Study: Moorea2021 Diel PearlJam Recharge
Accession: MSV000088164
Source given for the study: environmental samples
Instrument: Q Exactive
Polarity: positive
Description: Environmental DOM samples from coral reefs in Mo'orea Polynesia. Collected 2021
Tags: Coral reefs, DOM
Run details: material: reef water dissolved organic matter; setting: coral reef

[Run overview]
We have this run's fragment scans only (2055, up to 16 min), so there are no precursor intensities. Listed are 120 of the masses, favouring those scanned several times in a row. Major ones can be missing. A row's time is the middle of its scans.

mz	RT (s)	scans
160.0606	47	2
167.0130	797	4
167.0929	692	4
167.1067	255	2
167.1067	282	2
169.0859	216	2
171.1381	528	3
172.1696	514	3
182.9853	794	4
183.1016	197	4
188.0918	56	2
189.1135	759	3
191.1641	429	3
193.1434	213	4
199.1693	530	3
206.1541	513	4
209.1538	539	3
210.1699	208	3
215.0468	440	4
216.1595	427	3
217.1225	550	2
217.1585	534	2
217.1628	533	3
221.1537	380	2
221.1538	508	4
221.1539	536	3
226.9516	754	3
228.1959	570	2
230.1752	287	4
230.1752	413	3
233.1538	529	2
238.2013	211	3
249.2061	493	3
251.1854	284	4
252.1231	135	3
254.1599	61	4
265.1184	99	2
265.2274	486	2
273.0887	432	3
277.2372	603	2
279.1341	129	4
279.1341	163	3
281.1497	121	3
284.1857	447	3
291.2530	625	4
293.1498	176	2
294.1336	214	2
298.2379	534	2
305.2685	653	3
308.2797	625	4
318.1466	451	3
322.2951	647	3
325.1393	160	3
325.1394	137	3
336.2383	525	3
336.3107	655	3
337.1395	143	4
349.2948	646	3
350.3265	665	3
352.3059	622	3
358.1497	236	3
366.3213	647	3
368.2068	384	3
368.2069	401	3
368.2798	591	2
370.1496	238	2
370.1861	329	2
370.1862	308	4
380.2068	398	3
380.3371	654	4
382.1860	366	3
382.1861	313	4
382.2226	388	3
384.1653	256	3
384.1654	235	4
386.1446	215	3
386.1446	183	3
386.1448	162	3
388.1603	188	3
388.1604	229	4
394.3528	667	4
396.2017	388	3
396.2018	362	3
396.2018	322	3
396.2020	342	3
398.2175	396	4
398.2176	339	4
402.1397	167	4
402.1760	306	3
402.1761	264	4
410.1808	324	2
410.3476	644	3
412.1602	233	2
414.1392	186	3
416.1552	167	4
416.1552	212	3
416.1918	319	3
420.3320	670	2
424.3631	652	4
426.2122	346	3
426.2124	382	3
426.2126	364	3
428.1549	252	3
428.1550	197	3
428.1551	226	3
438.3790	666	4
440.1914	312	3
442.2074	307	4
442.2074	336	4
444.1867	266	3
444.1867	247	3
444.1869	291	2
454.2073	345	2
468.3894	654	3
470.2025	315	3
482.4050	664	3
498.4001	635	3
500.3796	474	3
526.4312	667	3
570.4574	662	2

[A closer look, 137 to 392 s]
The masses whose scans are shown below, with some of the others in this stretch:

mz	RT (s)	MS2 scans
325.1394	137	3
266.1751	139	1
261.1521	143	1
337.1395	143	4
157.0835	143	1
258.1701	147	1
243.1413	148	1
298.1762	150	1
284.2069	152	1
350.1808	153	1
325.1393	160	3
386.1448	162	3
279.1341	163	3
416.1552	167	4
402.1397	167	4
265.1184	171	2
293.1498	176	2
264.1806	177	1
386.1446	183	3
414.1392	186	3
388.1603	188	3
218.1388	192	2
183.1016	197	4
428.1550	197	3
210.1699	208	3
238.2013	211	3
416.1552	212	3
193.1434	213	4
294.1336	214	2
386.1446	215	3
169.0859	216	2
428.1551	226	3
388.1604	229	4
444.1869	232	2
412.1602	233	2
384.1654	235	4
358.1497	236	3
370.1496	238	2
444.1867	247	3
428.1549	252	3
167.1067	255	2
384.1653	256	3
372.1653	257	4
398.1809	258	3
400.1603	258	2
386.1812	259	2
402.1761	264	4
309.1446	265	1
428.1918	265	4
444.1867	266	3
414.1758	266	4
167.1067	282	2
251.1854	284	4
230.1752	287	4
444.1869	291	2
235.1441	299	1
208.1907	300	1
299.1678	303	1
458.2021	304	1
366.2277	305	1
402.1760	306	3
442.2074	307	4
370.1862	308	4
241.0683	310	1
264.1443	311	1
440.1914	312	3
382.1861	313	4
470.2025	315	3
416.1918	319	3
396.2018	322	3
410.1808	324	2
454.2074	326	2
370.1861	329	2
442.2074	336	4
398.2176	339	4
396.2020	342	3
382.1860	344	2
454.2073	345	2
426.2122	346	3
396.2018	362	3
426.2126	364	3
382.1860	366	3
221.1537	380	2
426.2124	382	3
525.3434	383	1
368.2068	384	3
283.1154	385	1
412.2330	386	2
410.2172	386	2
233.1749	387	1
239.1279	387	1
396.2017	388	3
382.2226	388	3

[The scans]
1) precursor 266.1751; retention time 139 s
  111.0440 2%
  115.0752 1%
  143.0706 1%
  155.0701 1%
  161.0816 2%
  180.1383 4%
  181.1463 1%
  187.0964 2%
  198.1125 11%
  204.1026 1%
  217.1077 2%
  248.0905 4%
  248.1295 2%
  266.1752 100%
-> Ion formula probably C15H24NO3+. This scan alone may not settle the call. Confidence 0.86.
Annotated peaks:
m/z 111.0440 C6H7O2+
m/z 115.0752 C6H11O2+
m/z 143.0706 C7H11O3+
m/z 155.0701 C8H11O3+
m/z 180.1383 C11H18NO+ loss of C4H6O2
m/z 198.1125 C10H16NO3+ loss of C5H8
m/z 204.1026 C12H14NO2+
m/z 266.1752 precursor

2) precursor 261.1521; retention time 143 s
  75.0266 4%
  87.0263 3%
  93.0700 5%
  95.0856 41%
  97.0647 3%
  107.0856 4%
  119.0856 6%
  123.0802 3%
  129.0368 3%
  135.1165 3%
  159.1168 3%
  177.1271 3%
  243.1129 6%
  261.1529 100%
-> Tentative formulas, best first: C13H25O3S+, score 0.77. If C13H25O3S+: assigned ions: 177.1271 C12H17O+, 159.1168 C12H15+, 135.1165 C10H15+, 129.0368 C6H9OS+, 123.0802 C8H11O+, 119.0856 C9H11+, 107.0856 C8H11+, 97.0647 C6H9O+, 95.0856 C7H11+, 93.0700 C7H9+, 87.0263 C4H7S+, 75.0266 C3H7S+.

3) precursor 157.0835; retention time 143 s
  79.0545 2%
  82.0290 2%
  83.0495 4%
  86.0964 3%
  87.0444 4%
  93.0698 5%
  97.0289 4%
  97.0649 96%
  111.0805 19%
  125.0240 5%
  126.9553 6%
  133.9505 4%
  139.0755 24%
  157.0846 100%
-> Tentatively 2-(2-Ethoxyethoxy)ethanol, CCOCCOCCO (C6H14O3, [M+Na]+). Confidence 0.65. Class: Organooxygen compounds. Another ion of the same compound would help confirm this.
Annotated peaks:
m/z 83.0495 C5H7O+
m/z 87.0444 C4H7O2+
m/z 97.0649 C6H9O+
m/z 157.0846 precursor

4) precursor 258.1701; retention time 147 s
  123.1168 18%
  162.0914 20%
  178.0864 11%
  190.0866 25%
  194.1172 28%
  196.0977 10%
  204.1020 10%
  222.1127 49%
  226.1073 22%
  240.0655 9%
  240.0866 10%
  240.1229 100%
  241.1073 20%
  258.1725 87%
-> Small ions: 123.1168 C9H15+.

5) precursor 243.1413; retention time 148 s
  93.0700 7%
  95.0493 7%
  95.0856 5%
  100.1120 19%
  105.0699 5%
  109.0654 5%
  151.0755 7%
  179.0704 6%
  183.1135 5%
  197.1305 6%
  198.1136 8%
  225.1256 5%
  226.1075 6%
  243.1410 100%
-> Small ions: 109.0654 C7H9O+, 95.0856 C7H11+, 95.0493 C6H7O+, 93.0700 C7H9+.

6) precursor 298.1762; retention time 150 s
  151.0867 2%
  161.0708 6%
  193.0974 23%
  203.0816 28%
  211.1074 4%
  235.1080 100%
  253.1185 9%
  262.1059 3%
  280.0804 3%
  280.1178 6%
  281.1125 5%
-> Ion formula probably C14H24N3O4+. Confidence 0.84.
Annotated peaks:
m/z 161.0708 C9H9N2O+
m/z 193.0974 C10H13N2O2+
m/z 203.0816 C11H11N2O2+
m/z 211.1074 C10H15N2O3+ loss of C4H9NO
m/z 235.1080 C12H15N2O3+
m/z 253.1185 C12H17N2O4+ loss of C2H7N

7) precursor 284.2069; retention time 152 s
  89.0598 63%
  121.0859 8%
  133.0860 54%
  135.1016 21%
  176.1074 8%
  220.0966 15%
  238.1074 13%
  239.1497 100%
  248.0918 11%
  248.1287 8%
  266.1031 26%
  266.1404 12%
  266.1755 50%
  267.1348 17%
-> Ion C12H30NO6+, likely [M+NH4]+ of C12H26O6; structure open. Confidence 0.88. Class: Organooxygen compounds.
Ranked candidates for C12H26O6 [M+NH4]+:
41% 3,6,9,12,15-Pentaoxaheptadecan-1-ol, CCOCCOCCOCCOCCOCCO
59% other
Annotated peaks:
m/z 89.0598 C4H9O2+
m/z 121.0859 C5H13O3+
m/z 133.0860 C6H13O3+
m/z 135.1016 C6H15O3+
m/z 239.1497 C10H23O6+ loss of C2H7N

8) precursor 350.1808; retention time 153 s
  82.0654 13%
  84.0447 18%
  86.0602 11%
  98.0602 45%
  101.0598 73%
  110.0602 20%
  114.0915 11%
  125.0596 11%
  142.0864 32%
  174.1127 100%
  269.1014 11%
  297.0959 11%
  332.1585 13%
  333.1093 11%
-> Tentative formulas, best first: C15H28NO8+, score 0.71. If C15H28NO8+: fragments: 269.1014 C13H17O6+, 174.1127 C8H16NO3+, 125.0596 C7H9O2+, 101.0598 C5H9O2+.

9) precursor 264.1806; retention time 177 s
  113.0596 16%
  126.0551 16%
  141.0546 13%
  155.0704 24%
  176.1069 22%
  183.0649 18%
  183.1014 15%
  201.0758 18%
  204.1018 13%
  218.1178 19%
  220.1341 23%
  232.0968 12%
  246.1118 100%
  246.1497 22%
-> Ion formula probably C12H26NO5+. The call may need more than this one scan.

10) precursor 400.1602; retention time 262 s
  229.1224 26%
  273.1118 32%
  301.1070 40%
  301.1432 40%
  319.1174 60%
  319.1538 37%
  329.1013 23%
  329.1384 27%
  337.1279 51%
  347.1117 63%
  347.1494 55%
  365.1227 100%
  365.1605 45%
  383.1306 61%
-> Ion C18H26NO9+, likely [M+NH4]+ of C18H22O9; structure open. Confidence 0.98.
Annotated peaks:
m/z 229.1224 C15H17O2+
m/z 273.1118 C16H17O4+
m/z 301.1070 C17H17O5+
m/z 319.1174 C17H19O6+
m/z 329.1013 C18H17O6+
m/z 337.1279 C17H21O7+ loss of CH5NO2
m/z 365.1227 C18H21O8+ loss of H2O + NH3

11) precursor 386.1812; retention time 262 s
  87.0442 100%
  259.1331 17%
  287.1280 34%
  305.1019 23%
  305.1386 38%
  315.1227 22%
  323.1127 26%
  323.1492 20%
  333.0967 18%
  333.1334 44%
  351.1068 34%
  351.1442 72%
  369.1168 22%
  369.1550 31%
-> Ion C18H28NO8+, likely [M+NH4]+ of C18H24O8; structure open. Confidence 0.99.
Annotated peaks:
m/z 87.0442 C4H7O2+
m/z 259.1331 C16H19O3+
m/z 287.1280 C17H19O4+
m/z 305.1019 C16H17O6+
m/z 305.1386 C17H21O5+
m/z 315.1227 C18H19O5+
m/z 323.1127 C16H19O7+
m/z 323.1492 C17H23O6+ loss of CH5NO2
m/z 333.1334 C18H21O6+ loss of 2 H2O + NH3
m/z 351.1442 C18H23O7+ loss of H2O + NH3
m/z 369.1550 C18H25O8+ loss of NH3

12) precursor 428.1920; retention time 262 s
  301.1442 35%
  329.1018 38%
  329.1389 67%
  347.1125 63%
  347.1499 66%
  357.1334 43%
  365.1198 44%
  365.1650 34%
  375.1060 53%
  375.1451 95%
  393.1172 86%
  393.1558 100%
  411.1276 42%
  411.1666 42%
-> Ion C20H30NO9+, likely [M+NH4]+ of C20H26O9; structure open. Confidence 0.98.
Annotated peaks:
m/z 301.1442 C18H21O4+
m/z 329.1018 C18H17O6+
m/z 329.1389 C19H21O5+
m/z 347.1125 C18H19O7+
m/z 347.1499 C19H23O6+
m/z 357.1334 C20H21O6+
m/z 375.1451 C20H23O7+ loss of 2 H2O + NH3
m/z 393.1558 C20H25O8+ loss of H2O + NH3
m/z 411.1666 C20H27O9+ loss of NH3

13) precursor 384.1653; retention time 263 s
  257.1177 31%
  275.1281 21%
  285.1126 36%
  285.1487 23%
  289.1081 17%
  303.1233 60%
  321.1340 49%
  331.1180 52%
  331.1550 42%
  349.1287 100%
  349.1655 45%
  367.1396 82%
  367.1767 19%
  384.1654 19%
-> Ion C18H26NO8+, likely [M+NH4]+ of C18H22O8; structure open. Confidence 0.97.
Annotated peaks:
m/z 257.1177 C16H17O3+
m/z 275.1281 C16H19O4+
m/z 285.1126 C17H17O4+
m/z 289.1081 C16H17O5+
m/z 303.1233 C17H19O5+
m/z 321.1340 C17H21O6+ loss of CH5NO2
m/z 331.1180 C18H19O6+ loss of 2 H2O + NH3
m/z 349.1287 C18H21O7+ loss of H2O + NH3
m/z 367.1396 C18H23O8+ loss of NH3
m/z 384.1654 precursor

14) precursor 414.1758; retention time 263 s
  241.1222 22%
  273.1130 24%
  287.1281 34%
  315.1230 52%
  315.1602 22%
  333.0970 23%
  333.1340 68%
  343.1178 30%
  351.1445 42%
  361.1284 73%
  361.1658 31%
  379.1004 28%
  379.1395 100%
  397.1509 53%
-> Ion C19H28NO9+, likely [M+NH4]+ of C19H24O9; structure open. Confidence 0.99.
Annotated peaks:
m/z 241.1222 C16H17O2+
m/z 273.1130 C16H17O4+
m/z 287.1281 C17H19O4+
m/z 315.1230 C18H19O5+
m/z 333.0970 C17H17O7+
m/z 333.1340 C18H21O6+
m/z 343.1178 C19H19O6+
m/z 351.1445 C18H23O7+ loss of CH5NO2
m/z 361.1284 C19H21O7+ loss of 2 H2O + NH3
m/z 379.1395 C19H23O8+ loss of H2O + NH3
m/z 397.1509 C19H25O9+ loss of NH3

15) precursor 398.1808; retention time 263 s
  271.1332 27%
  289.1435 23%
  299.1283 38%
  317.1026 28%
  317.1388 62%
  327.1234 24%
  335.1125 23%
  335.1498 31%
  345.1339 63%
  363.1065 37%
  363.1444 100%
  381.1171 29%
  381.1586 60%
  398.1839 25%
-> Ion C19H28NO8+, likely [M+NH4]+ of C19H24O8; structure open. Confidence 0.99.
Annotated peaks:
m/z 271.1332 C17H19O3+
m/z 289.1435 C17H21O4+
m/z 299.1283 C18H19O4+
m/z 317.1026 C17H17O6+
m/z 317.1388 C18H21O5+
m/z 327.1234 C19H19O5+
m/z 335.1125 C17H19O7+
m/z 335.1498 C18H23O6+ loss of CH5NO2
m/z 345.1339 C19H21O6+ loss of 2 H2O + NH3
m/z 363.1444 C19H23O7+ loss of H2O + NH3
m/z 398.1839 precursor

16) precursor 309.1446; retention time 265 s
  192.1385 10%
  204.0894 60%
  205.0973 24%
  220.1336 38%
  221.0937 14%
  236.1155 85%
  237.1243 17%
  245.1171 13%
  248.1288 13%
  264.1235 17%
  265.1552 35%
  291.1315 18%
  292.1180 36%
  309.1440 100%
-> Composition C15H21N2O5+; not identified further. Confidence 0.99.
Annotated peaks:
m/z 192.1385 C12H18NO+
m/z 204.0894 C11H12N2O2+•
m/z 205.0973 C11H13N2O2+
m/z 220.1336 C13H18NO2+ loss of C2H3NO3
m/z 236.1155 C12H16N2O3+•
m/z 237.1243 C12H17N2O3+ loss of C3H4O2
m/z 248.1288 C14H18NO3+ loss of CH3NO2
m/z 264.1235 C14H18NO4+ loss of CH3NO
m/z 265.1552 C14H21N2O3+ loss of CO2
m/z 292.1180 C15H18NO5+ loss of NH3
m/z 309.1440 precursor

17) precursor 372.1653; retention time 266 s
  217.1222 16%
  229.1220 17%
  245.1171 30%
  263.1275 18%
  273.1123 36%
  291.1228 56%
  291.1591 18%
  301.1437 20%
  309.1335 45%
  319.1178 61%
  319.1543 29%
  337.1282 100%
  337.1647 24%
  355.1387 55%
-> Ion C17H26NO8+, likely [M+NH4]+ of C17H22O8; structure open. Confidence 0.96.
Annotated peaks:
m/z 217.1222 C14H17O2+
m/z 229.1220 C15H17O2+
m/z 245.1171 C15H17O3+
m/z 263.1275 C15H19O4+
m/z 273.1123 C16H17O4+
m/z 291.1228 C16H19O5+
m/z 309.1335 C16H21O6+ loss of CH5NO2
m/z 319.1178 C17H19O6+ loss of 2 H2O + NH3
m/z 337.1282 C17H21O7+ loss of H2O + NH3
m/z 355.1387 C17H23O8+ loss of NH3

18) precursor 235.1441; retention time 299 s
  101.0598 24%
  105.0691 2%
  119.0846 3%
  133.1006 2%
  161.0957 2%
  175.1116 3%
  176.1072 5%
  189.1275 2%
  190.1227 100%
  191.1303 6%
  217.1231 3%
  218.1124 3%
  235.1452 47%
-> Ion C13H19N2O2+, likely [M+H]+ of C13H18N2O2; structure open. Confidence 0.87.
Annotated peaks:
m/z 101.0598 C5H9O2+
m/z 176.1072 C11H14NO+ loss of C2H5NO
m/z 190.1227 C12H16NO+ loss of CH3NO
m/z 235.1452 precursor

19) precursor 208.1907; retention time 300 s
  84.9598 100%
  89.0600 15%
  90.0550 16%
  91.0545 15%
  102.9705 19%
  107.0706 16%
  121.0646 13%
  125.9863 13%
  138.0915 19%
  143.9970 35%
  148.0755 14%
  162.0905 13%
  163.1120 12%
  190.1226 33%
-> Ion formula probably C10H26NO3+. The call may need more than this one scan.

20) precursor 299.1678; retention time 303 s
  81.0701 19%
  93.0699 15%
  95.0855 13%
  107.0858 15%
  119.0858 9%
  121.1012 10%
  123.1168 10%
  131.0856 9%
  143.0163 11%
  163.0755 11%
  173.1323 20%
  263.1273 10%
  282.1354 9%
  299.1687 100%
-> Tentative formulas, best first: C16H27O3S+, score 0.71. If C16H27O3S+: assigned ions: 173.1323 C13H17+, 163.0755 C10H11O2+, 143.0163 C6H7O2S+, 131.0856 C10H11+, 123.1168 C9H15+, 121.1012 C9H13+, 119.0858 C9H11+, 107.0858 C8H11+, 95.0855 C7H11+, 93.0699 C7H9+, 81.0701 C6H9+.

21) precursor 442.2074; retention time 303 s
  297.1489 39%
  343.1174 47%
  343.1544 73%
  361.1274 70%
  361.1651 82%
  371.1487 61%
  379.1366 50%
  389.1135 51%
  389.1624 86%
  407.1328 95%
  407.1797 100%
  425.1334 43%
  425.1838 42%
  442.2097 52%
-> Ion C21H32NO9+, likely [M+NH4]+ of C21H28O9; structure open. Confidence 0.89.
Annotated peaks:
m/z 297.1489 C19H21O3+
m/z 343.1174 C19H19O6+
m/z 343.1544 C20H23O5+
m/z 361.1274 C19H21O7+
m/z 361.1651 C20H25O6+
m/z 371.1487 C21H23O6+
m/z 442.2097 precursor

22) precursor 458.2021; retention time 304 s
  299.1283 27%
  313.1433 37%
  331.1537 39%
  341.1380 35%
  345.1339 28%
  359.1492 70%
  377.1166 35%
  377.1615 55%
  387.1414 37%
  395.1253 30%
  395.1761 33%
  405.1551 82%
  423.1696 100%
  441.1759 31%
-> Ion C21H32NO10+, likely [M+NH4]+ of C21H28O10; structure open. Confidence 0.95.
Annotated peaks:
m/z 299.1283 C18H19O4+
m/z 313.1433 C19H21O4+
m/z 331.1537 C19H23O5+
m/z 341.1380 C20H21O5+
m/z 345.1339 C19H21O6+
m/z 359.1492 C20H23O6+
m/z 405.1551 C21H25O8+ loss of 2 H2O + NH3
m/z 441.1759 C21H29O10+ loss of NH3

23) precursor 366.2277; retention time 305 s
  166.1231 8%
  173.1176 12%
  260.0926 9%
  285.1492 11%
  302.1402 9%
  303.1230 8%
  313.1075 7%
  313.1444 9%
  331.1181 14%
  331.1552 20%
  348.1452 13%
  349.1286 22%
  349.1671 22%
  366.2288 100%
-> Small ions: 173.1176 C9H17O3+, 166.1231 C10H16NO+.

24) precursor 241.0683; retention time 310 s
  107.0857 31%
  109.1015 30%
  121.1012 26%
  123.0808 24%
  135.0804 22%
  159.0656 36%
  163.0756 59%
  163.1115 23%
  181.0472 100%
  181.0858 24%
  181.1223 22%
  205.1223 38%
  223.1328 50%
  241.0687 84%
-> Ion formula probably C9H14NaO6+. Confidence 0.53.
Annotated peaks:
m/z 123.0808 C8H11O+
m/z 159.0656 C7H11O4+ loss of C2H3NaO2
m/z 181.0472 C7H10NaO4+ loss of C2H4O2
m/z 241.0687 precursor

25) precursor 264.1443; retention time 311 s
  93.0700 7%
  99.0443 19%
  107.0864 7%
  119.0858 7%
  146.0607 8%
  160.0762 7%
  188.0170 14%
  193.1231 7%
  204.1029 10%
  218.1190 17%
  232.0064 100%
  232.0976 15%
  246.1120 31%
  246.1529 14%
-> Composition C11H22NO6+; not identified further. This scan alone may not settle the call.

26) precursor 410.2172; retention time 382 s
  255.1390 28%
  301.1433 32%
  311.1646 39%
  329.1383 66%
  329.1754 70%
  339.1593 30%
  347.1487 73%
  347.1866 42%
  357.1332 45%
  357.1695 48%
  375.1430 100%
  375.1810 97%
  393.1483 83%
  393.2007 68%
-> Ion C21H32NO7+, likely [M+NH4]+ of C21H28O7; structure open. Confidence 0.93.
Annotated peaks:
m/z 301.1433 C18H21O4+
m/z 311.1646 C20H23O3+
m/z 329.1383 C19H21O5+
m/z 329.1754 C20H25O4+
m/z 339.1593 C21H23O4+
m/z 347.1487 C19H23O6+
m/z 347.1866 C20H27O5+ loss of CH5NO2
m/z 357.1695 C21H25O5+ loss of 2 H2O + NH3
m/z 375.1810 C21H27O6+ loss of H2O + NH3

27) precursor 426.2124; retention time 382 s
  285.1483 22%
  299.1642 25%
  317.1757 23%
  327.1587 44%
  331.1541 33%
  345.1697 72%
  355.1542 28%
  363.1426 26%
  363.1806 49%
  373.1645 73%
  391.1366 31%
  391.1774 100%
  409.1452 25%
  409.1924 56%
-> Ion C21H32NO8+, likely [M+NH4]+ of C21H28O8; structure open. Confidence 0.93.
Annotated peaks:
m/z 285.1483 C18H21O3+
m/z 299.1642 C19H23O3+
m/z 317.1757 C19H25O4+
m/z 327.1587 C20H23O4+
m/z 331.1541 C19H23O5+
m/z 345.1697 C20H25O5+
m/z 355.1542 C21H23O5+
m/z 363.1806 C20H27O6+ loss of CH5NO2
m/z 373.1645 C21H25O6+ loss of 2 H2O + NH3

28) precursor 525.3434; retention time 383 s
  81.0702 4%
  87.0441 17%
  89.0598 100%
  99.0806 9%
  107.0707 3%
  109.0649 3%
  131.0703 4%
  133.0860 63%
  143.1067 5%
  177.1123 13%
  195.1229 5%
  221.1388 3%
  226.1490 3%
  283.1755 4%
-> Small ions: 133.0860 C6H13O3+, 99.0806 C6H11O+, 89.0598 C4H9O2+, 87.0441 C4H7O2+. Often a marker: 133.0860 (polyethylene glycol unit), 89.0598 (polyethylene glycol unit); isomers are possible. Tentative formulas, best first: C29H49O8+, score 0.43.

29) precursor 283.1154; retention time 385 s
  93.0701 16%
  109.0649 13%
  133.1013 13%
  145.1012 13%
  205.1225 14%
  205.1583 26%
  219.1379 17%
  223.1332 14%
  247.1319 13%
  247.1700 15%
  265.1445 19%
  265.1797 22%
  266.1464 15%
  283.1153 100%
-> Composition C12H20NaO6+; not identified further. Another ion of the same compound would help confirm this. Confidence 0.93.
Annotated peaks:
m/z 93.0701 C7H9+
m/z 109.0649 C7H9O+
m/z 133.1013 C10H13+
m/z 145.1012 C11H13+
m/z 283.1153 precursor

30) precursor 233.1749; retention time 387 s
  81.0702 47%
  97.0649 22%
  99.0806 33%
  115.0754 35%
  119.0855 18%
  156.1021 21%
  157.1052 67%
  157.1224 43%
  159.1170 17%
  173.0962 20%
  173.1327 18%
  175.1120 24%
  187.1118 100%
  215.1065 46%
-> Composition C12H25O4+; not identified further. This scan alone may not settle the call.

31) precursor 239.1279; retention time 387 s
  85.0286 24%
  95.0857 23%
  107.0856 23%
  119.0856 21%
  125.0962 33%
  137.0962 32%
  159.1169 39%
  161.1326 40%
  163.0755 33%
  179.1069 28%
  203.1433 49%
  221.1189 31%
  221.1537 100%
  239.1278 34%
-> Ion C13H19O4+, likely [M+H]+ of C13H18O4; structure open. Confidence 0.85.
Annotated peaks:
m/z 85.0286 C4H5O2+
m/z 95.0857 C7H11+
m/z 107.0856 C8H11+
m/z 119.0856 C9H11+
m/z 125.0962 C8H13O+
m/z 137.0962 C9H13O+
m/z 159.1169 C12H15+ loss of CH4O4
m/z 161.1326 C12H17+ loss of CH2O4
m/z 163.0755 C10H11O2+ loss of C3H8O2
m/z 179.1069 C11H15O2+ loss of C2H4O2
m/z 239.1278 precursor

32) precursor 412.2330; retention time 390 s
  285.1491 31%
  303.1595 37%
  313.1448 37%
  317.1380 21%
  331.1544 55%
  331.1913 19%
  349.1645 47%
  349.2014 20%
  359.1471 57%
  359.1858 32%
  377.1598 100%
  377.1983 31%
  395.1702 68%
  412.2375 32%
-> Ion C21H34NO7+, likely [M+NH4]+ of C21H30O7; structure open. Confidence 0.70.
Annotated peaks:
m/z 285.1491 C18H21O3+
m/z 303.1595 C18H23O4+
m/z 317.1380 C18H21O5+
m/z 331.1544 C19H23O5+
m/z 331.1913 C20H27O4+
m/z 349.1645 C19H25O6+
m/z 349.2014 C20H29O5+ loss of CH5NO2
m/z 359.1858 C21H27O5+ loss of 2 H2O + NH3
m/z 412.2375 precursor

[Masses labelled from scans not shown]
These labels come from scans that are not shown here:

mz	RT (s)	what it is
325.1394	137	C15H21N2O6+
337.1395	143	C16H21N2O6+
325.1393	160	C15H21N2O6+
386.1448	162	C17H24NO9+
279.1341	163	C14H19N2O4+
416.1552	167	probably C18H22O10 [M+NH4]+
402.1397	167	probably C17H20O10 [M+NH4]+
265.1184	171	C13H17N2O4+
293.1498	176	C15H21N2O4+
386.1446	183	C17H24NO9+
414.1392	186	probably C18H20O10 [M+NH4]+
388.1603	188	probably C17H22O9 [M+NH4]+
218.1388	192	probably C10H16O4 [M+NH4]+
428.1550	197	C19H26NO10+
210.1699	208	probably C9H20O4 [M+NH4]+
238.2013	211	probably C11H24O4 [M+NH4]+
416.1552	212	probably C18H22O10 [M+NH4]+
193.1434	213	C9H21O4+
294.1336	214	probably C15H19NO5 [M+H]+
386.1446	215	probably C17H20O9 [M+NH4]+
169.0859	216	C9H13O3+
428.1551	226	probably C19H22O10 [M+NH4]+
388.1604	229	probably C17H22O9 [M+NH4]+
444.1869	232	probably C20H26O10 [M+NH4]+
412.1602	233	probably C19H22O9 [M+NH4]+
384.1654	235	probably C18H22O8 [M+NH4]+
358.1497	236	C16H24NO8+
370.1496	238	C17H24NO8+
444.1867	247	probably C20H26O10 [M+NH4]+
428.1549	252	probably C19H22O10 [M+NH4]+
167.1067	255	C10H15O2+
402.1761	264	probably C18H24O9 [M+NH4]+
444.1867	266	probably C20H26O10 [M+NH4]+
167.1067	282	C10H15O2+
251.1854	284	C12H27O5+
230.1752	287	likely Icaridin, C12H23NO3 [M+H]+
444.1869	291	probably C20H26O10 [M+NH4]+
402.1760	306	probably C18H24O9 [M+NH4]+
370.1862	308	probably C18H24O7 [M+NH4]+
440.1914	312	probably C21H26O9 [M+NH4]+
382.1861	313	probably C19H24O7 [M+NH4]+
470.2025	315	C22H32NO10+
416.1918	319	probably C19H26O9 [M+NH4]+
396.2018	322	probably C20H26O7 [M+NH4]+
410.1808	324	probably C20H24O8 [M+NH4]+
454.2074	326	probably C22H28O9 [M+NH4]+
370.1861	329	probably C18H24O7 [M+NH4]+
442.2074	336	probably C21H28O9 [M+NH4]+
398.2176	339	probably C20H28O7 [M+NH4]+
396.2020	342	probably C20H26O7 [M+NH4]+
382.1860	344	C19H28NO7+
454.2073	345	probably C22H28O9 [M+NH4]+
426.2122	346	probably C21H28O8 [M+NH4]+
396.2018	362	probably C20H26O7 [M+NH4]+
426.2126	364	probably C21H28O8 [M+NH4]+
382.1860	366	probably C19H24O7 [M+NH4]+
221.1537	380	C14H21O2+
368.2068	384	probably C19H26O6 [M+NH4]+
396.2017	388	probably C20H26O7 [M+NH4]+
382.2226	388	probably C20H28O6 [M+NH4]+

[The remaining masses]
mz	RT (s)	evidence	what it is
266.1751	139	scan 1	tentatively C15H24NO3+
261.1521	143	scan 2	unassigned
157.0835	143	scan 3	tentatively 2-(2-Ethoxyethoxy)ethanol, C6H14O3 [M+Na]+, usually a lab contaminant
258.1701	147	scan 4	unassigned
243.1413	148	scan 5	unassigned
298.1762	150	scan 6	tentatively C14H24N3O4+
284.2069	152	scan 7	probably C12H26O6 [M+NH4]+
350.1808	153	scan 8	unassigned
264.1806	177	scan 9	tentatively C12H26NO5+
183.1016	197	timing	probably [M+H-H2O]+ of the molecule that gives 218.1388 (C10H16O4)
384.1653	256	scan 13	probably C18H22O8 [M+NH4]+
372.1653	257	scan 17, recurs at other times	probably C17H22O8 [M+NH4]+ (perhaps background, or a peak's tail)
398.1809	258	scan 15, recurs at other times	probably C19H24O8 [M+NH4]+ (perhaps background, or a peak's tail)
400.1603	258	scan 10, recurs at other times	probably C18H22O9 [M+NH4]+ (perhaps background, or a peak's tail)
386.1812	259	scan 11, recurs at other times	probably C18H24O8 [M+NH4]+ (perhaps background, or a peak's tail)
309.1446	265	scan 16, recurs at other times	C15H21N2O5+ (perhaps background, or a peak's tail)
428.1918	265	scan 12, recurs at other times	probably C20H26O9 [M+NH4]+ (perhaps background, or a peak's tail)
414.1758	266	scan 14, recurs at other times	probably C19H24O9 [M+NH4]+ (perhaps background, or a peak's tail)
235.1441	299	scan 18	probably C13H18N2O2 [M+H]+
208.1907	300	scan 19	tentatively C10H26NO3+
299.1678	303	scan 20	unassigned
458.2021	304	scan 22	probably C21H28O10 [M+NH4]+
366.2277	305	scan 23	unassigned
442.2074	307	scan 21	probably C21H28O9 [M+NH4]+
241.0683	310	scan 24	tentatively C9H14NaO6+
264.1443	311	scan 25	probably C11H22NO6+
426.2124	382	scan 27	probably C21H28O8 [M+NH4]+
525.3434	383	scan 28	unassigned
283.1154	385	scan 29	probably C12H20NaO6+
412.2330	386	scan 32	probably C21H30O7 [M+NH4]+
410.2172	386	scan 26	probably C21H28O7 [M+NH4]+
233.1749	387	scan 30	probably C12H25O4+
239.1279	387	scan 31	probably C13H18O4 [M+H]+

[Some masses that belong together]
- At 192 s, 2 masses probably come from one molecule, C10H16O4: 218.1388 [M+NH4]+ and 183.1016 [M+H-H2O]+.